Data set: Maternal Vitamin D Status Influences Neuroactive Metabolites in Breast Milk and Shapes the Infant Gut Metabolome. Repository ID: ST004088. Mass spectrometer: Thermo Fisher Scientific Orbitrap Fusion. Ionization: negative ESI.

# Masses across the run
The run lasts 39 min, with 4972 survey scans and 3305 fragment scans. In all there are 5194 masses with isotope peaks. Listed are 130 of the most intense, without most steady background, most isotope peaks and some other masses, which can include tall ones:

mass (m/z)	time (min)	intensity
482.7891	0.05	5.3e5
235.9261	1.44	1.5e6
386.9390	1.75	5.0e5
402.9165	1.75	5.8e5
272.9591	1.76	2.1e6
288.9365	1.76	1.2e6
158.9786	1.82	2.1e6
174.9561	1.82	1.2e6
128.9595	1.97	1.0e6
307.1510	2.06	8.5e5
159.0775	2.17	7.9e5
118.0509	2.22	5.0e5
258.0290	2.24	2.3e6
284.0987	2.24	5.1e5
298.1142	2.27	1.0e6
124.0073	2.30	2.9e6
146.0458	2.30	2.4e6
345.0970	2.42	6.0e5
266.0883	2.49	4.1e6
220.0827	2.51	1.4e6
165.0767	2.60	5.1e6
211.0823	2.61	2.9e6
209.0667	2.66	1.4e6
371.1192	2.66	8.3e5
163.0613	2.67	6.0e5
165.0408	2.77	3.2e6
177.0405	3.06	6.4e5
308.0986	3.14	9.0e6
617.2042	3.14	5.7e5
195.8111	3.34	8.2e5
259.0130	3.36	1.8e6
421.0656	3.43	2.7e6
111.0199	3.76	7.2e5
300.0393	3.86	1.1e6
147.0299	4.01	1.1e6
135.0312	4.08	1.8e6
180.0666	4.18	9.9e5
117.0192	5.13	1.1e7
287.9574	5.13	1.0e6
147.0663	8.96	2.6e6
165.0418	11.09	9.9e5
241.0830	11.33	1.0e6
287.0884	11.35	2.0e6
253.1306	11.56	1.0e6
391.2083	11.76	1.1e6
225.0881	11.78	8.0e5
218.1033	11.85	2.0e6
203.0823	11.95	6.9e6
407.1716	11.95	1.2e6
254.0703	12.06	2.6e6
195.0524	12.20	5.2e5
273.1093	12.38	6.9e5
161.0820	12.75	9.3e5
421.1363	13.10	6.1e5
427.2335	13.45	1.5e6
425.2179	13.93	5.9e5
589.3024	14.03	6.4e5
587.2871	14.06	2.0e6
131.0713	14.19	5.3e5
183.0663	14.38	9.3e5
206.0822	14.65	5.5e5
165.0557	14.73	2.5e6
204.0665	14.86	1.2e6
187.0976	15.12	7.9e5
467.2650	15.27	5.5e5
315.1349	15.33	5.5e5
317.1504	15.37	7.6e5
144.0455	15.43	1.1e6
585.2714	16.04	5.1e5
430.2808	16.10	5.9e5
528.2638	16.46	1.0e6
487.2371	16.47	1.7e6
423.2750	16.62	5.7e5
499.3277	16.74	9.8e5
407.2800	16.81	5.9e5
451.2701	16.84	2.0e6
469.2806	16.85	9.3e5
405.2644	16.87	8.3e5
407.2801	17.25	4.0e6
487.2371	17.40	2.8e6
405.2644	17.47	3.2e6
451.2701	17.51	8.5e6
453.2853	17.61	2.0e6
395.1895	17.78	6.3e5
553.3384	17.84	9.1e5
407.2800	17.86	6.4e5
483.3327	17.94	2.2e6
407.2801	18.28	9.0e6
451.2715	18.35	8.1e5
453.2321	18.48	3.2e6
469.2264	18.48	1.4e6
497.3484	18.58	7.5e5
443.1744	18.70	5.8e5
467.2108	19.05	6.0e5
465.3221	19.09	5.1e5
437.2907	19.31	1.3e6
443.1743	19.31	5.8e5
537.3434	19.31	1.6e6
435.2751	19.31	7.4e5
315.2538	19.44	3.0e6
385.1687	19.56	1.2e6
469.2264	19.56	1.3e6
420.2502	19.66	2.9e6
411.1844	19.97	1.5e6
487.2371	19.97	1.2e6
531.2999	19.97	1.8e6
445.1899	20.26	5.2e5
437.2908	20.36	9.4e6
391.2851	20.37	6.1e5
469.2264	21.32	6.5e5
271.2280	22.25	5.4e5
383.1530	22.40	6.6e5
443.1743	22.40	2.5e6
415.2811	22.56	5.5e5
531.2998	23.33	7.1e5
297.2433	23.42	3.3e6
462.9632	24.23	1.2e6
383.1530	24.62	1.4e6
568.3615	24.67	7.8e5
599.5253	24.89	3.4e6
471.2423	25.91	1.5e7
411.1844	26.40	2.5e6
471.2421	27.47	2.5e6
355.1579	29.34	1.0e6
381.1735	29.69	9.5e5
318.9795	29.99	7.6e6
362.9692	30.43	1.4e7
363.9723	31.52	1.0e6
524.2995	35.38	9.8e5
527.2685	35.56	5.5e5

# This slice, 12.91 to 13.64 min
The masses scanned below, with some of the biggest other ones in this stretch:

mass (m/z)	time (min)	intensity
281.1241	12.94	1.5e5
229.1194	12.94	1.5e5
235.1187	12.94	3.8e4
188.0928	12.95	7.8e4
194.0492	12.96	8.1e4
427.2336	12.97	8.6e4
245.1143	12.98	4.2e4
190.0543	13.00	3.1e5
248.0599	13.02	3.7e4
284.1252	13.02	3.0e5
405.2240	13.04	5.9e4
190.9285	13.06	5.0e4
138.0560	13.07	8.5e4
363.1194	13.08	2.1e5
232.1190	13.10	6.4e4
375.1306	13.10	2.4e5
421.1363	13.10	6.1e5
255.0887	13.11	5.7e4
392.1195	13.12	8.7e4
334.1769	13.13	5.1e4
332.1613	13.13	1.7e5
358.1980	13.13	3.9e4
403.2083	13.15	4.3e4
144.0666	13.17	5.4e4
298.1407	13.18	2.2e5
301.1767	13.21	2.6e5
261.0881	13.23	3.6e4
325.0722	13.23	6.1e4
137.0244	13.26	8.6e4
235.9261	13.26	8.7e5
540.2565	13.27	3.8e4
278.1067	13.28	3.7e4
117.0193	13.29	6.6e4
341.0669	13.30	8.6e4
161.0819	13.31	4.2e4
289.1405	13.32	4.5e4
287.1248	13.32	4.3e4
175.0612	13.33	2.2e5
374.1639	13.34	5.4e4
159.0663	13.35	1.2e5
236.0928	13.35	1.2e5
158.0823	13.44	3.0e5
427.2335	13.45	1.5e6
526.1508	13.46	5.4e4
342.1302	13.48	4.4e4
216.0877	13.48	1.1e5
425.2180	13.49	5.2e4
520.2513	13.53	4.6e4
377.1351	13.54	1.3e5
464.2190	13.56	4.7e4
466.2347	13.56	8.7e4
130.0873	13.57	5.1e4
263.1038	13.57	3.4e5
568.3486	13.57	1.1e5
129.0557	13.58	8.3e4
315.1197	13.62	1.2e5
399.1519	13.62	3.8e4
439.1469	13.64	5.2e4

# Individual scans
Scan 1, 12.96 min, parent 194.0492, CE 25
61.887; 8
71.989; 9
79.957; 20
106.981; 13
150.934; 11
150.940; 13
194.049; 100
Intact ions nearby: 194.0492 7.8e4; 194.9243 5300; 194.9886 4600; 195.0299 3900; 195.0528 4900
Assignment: [M-H]- of C6H13NO4S; best candidate, uncertain: MES, O=S(=O)(O)CCN1CCOCC1.

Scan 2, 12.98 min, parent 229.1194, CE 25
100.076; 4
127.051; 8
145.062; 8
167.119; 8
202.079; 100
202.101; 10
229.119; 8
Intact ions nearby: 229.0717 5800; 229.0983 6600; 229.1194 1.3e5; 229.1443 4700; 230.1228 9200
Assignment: No confident match or formula.

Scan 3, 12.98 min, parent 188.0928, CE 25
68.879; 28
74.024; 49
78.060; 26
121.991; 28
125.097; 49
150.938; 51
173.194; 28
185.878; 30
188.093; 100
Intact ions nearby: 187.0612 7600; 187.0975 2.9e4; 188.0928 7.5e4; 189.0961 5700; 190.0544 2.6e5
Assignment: Tentative composition C8H14NO4-.

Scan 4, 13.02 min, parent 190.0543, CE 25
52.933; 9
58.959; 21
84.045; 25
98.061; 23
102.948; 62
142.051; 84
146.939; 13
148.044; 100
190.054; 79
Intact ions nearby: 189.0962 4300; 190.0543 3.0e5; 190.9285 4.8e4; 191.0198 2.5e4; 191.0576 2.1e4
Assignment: C7H13NO3S, seen as [M-H]-. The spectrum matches N-acetyl-dl-methionine, O=C(O)C(CCSC)NC(C)=O (MSI level 2).
Assigned peaks: 84.045 C4H6NO-; 98.061 C5H8NO- (loss of C2H4O2S); 142.051 C6H8NO3- (loss of CH4S); 148.044 C5H10NO2S- (loss of C2H2O); 190.054 C7H12NO3S- precursor

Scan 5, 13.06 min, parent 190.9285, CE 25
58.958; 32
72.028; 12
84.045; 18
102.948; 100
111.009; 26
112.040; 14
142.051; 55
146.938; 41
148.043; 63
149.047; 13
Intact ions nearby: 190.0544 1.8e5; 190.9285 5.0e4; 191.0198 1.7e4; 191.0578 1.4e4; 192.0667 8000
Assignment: Losses from the precursor: CO2 to 146.938.

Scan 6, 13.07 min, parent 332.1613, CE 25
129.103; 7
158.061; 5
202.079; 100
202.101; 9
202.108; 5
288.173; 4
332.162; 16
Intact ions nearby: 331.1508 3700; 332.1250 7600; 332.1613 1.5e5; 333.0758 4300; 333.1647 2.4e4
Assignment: C17H22N3O4- fits the precursor's mass; [M-H]- of C17H23N3O4. Structure not assigned.
Assigned peaks: 129.103 C6H13N2O-; 158.061 C10H8NO-; 332.162 C17H22N3O4- precursor

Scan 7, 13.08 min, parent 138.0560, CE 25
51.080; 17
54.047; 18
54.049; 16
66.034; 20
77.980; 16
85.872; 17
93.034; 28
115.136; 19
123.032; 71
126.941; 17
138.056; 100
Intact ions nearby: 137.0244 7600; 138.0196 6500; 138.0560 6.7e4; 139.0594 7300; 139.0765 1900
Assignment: Ion C7H8NO2-, likely [M-H]- of C7H9NO2; structure open.
Assigned peaks: 66.034 C4H4N- (loss of C3H4O2); 93.034 C6H5O- (loss of CH3NO); 123.032 C6H5NO2-•; 138.056 C7H8NO2- precursor

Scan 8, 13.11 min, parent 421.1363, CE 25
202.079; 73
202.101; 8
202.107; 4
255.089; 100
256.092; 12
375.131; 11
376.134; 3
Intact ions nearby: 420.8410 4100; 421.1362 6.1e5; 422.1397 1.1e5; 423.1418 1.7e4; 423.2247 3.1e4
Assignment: Composition C18H21N4O8-; not identified further.
Assigned peaks: 255.089 C13H11N4O2-; 375.131 C17H19N4O6- (loss of CH2O2)

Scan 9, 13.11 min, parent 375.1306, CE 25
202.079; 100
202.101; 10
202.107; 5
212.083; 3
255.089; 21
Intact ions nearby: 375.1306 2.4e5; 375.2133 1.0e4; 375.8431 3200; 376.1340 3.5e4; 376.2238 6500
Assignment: Comes out with scan 8, which has this ion among its fragments, so it may be a piece broken off in the ion source. Without that clue: [M-H]- of C17H20N4O6; best candidate, uncertain: Riboflavin, Cc1cc2nc3c(=O)[nH]c(=O)nc-3n(CC(O)C(O)C(O)CO)c2cc1C. This ion alone may not settle the call.
Assigned peaks: 255.089 C13H11N4O2-

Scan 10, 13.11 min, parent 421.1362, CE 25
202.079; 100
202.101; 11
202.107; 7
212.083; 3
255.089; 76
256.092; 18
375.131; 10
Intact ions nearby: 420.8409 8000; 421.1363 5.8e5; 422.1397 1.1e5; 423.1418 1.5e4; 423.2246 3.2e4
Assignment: Elutes with scan 9, and together they fit one molecule, C17H20N4O6, as [M-H]- there and [M+HCOO]- here. The ion is then C18H21N4O8-.
Assigned peaks: 255.089 C13H11N4O2-; 375.131 C17H19N4O6- (loss of CH2O2)

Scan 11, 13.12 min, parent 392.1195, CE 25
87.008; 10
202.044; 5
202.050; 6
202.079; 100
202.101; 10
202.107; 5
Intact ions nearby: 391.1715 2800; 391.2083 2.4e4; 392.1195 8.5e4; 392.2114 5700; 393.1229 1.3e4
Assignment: Formula candidates: C16H21ClF2N3O4-, score 0.50. Top candidate: [M-H]- of C16H22ClF2N3O4. Under C16H21ClF2N3O4-: fragments: 202.050 C11H8NO3-, 87.008 C3H3O3-.

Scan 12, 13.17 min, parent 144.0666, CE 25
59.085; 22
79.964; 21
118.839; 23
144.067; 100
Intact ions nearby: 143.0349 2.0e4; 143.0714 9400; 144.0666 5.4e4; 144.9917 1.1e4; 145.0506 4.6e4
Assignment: Composition C6H10NO3-; not identified further.

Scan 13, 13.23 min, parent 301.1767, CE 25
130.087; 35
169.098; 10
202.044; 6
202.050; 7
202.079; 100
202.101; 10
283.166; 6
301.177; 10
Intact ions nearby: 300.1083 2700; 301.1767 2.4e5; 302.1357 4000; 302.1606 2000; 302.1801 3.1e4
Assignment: Unassigned.

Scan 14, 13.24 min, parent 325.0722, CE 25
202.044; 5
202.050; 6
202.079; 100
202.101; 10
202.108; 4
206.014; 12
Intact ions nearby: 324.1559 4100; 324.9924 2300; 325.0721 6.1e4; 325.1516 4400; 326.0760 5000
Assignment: Formula candidates: C18H13O6-, score 0.36.

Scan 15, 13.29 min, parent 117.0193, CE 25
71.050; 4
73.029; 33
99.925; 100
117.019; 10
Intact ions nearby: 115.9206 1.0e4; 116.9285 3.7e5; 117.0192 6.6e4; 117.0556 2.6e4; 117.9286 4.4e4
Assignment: Ion C4H5O4-, likely [M-H]- of C4H6O4; structure open. The spectrum may be mixed.

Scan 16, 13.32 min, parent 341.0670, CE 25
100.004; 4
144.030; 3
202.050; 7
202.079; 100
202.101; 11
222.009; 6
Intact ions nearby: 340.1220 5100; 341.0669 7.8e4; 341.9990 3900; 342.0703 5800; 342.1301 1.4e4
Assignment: Formula candidates: C18H13O7-, score 0.52; C10H19N2O7P2-, score 0.08. Top candidate: [M-H]- of C18H14O7.

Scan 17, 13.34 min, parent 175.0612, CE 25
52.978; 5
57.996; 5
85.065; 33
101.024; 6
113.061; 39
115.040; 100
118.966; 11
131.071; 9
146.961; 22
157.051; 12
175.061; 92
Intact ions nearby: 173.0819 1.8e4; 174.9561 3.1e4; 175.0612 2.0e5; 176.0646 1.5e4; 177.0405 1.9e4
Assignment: Neutral formula C7H12O5 ([M-H]-); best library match 2-Isopropylmalic acid, SMILES CC(C)C(O)(CC(=O)O)C(=O)O.
Assigned peaks: 85.065 C5H9O- (loss of C2H2O4); 113.061 C6H9O2- (loss of CH2O3); 115.040 C5H7O3- (piece *C(O)(C(=O)O)C(C)C); 131.071 C6H11O3- (loss of CO2); 157.051 C7H9O4- (loss of H2O); 175.061 C7H11O5- precursor

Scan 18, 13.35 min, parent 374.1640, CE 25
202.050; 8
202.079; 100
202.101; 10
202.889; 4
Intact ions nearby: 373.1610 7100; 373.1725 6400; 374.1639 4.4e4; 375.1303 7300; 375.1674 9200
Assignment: No confident match or formula.

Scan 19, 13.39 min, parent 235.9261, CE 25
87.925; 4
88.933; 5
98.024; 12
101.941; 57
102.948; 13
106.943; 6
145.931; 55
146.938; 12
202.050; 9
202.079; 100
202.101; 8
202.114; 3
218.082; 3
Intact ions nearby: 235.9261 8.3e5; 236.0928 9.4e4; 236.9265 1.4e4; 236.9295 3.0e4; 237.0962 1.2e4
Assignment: Reads as inorganic or metal-containing ion.

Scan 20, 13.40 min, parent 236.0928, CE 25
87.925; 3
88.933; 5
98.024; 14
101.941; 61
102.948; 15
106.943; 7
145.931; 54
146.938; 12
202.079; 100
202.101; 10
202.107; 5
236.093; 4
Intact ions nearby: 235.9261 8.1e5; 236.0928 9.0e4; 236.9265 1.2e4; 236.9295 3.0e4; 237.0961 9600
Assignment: Tentative composition C12H14NO4-. Much of the strong signal is not assigned to this ion. The spectrum may be mixed.

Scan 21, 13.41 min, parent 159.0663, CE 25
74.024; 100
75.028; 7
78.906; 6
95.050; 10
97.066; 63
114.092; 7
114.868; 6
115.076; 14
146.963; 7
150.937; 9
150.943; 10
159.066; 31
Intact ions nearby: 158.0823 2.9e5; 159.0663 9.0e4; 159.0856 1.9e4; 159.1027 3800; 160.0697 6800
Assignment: Ion C7H11O4-, likely [M-H]- of C7H12O4; structure open.

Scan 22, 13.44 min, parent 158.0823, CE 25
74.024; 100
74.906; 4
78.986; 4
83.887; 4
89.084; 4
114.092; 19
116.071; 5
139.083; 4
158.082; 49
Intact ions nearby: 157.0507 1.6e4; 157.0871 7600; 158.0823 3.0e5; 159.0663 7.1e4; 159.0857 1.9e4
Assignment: Ion C7H12NO3-, likely [M-H]- of C7H13NO3; structure open. Class: Carboxylic acids and derivatives.
Candidates for C7H13NO3 [M-H]-, with the chance of each: Isovalerylglycine, CC(C)CC(=O)NCC(=O)O (8%); Gly-C5:0, CCCCC(=O)NCC(=O)O (7%); 2-methylbutyrylglycine, CCC(C)C(=O)NCC(=O)O (5%); other (80%)
Assigned peaks: 74.024 C2H4NO2- (loss of C5H8O); 114.092 C6H12NO- (loss of CO2); 116.071 C5H10NO2- (loss of C2H2O); 158.082 C7H12NO3- precursor

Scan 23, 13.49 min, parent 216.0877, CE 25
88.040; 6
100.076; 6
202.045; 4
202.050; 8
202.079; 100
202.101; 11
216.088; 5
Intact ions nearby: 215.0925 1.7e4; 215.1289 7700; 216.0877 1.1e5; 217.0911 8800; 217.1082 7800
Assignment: Composition C9H14NO5-; not identified further. Much of the strong signal is not assigned to this ion.

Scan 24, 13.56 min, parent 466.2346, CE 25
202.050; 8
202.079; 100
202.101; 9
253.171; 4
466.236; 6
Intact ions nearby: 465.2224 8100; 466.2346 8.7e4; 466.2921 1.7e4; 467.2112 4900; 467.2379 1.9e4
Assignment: Ion C26H32N3O5-, likely [M-H]- of C26H33N3O5; structure open. This scan alone may not settle the call.
Assigned peaks: 202.050 C11H8NO3-; 466.236 C26H32N3O5- precursor

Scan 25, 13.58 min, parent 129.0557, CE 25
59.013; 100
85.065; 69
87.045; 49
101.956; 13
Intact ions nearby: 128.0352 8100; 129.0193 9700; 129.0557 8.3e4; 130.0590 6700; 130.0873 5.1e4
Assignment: Ion C6H9O3-, likely [M-H]- of C6H10O3; structure open.
Candidates for C6H10O3 [M-H]-, with the chance of each: 3-hydroxy-4-methylpent-3-enoic acid, CC(C)=C(O)CC(=O)O (8%); 3-hydroxyhex-2-enoic acid, CCCC(O)=CC(=O)O (4%); other (88%)
Assigned peaks: 59.013 C2H3O2- (loss of C4H6O); 85.065 C5H9O- (loss of CO2); 87.045 C4H7O2- (loss of C2H2O)

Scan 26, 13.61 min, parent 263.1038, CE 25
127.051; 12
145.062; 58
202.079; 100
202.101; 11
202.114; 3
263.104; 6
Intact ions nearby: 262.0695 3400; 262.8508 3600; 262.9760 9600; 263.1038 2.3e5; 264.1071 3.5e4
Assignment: Composition C13H15N2O4-; not identified further. Much of the strong signal is not assigned to this ion.

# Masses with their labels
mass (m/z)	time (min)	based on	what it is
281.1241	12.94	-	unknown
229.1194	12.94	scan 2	unknown
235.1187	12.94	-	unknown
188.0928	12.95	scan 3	tentatively C8H14NO4-
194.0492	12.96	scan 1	tentatively MES, C6H13NO4S [M-H]-, usually a lab contaminant
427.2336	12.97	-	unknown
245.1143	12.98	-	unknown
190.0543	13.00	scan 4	putatively N-acetyl-dl-methionine, C7H13NO3S [M-H]-
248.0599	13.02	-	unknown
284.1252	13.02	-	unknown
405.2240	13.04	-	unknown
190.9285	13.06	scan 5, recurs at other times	unknown (perhaps background, or a peak's tail)
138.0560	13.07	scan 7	probably C7H9NO2 [M-H]-
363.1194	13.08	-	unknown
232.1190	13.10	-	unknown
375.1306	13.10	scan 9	tentatively Riboflavin, C17H20N4O6 [M-H]-
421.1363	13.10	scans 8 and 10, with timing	probably [M+HCOO]- of the molecule that gives 375.1306 (tentatively Riboflavin)
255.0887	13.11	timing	probably an in-source fragment of the molecule that gives 375.1306 (tentatively Riboflavin)
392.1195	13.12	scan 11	unknown
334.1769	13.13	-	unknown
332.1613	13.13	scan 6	probably C17H23N3O4 [M-H]-
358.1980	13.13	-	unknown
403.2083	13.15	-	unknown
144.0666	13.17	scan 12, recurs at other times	probably C6H10NO3- (perhaps background, or a peak's tail)
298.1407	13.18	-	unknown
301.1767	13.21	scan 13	unknown
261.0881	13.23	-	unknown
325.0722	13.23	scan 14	unknown
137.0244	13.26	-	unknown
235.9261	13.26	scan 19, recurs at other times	probably an inorganic or metal-containing ion (perhaps background, or a peak's tail)
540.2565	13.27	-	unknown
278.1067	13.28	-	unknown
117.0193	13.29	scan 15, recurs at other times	probably C4H6O4 [M-H]- (the spectrum may be mixed) (perhaps background, or a peak's tail)
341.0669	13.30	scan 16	unknown
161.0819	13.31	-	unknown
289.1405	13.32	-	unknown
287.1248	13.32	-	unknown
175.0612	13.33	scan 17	putatively 2-Isopropylmalic acid, C7H12O5 [M-H]-
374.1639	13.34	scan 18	unknown
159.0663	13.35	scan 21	probably C7H12O4 [M-H]-
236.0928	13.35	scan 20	tentatively C12H14NO4- (the spectrum may be mixed)
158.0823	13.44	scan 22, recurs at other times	probably C7H13NO3 [M-H]- (perhaps background, or a peak's tail)
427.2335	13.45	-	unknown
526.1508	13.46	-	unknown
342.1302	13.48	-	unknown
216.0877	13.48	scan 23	probably C9H14NO5- (the spectrum may be mixed)
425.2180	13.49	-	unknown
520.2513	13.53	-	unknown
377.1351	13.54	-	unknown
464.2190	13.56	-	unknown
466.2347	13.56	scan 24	probably C26H33N3O5 [M-H]-
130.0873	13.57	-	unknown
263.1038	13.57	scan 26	probably C13H15N2O4- (the spectrum may be mixed)
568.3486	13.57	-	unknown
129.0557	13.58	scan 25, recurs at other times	probably C6H10O3 [M-H]- (perhaps background, or a peak's tail)
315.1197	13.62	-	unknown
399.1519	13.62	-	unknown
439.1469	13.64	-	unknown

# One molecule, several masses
- At 13.10 min, 3 masses probably come from one molecule, tentatively Riboflavin (C17H20N4O6): 375.1306 [M-H]-, 421.1363 [M+HCOO]- and 255.0887 fragment.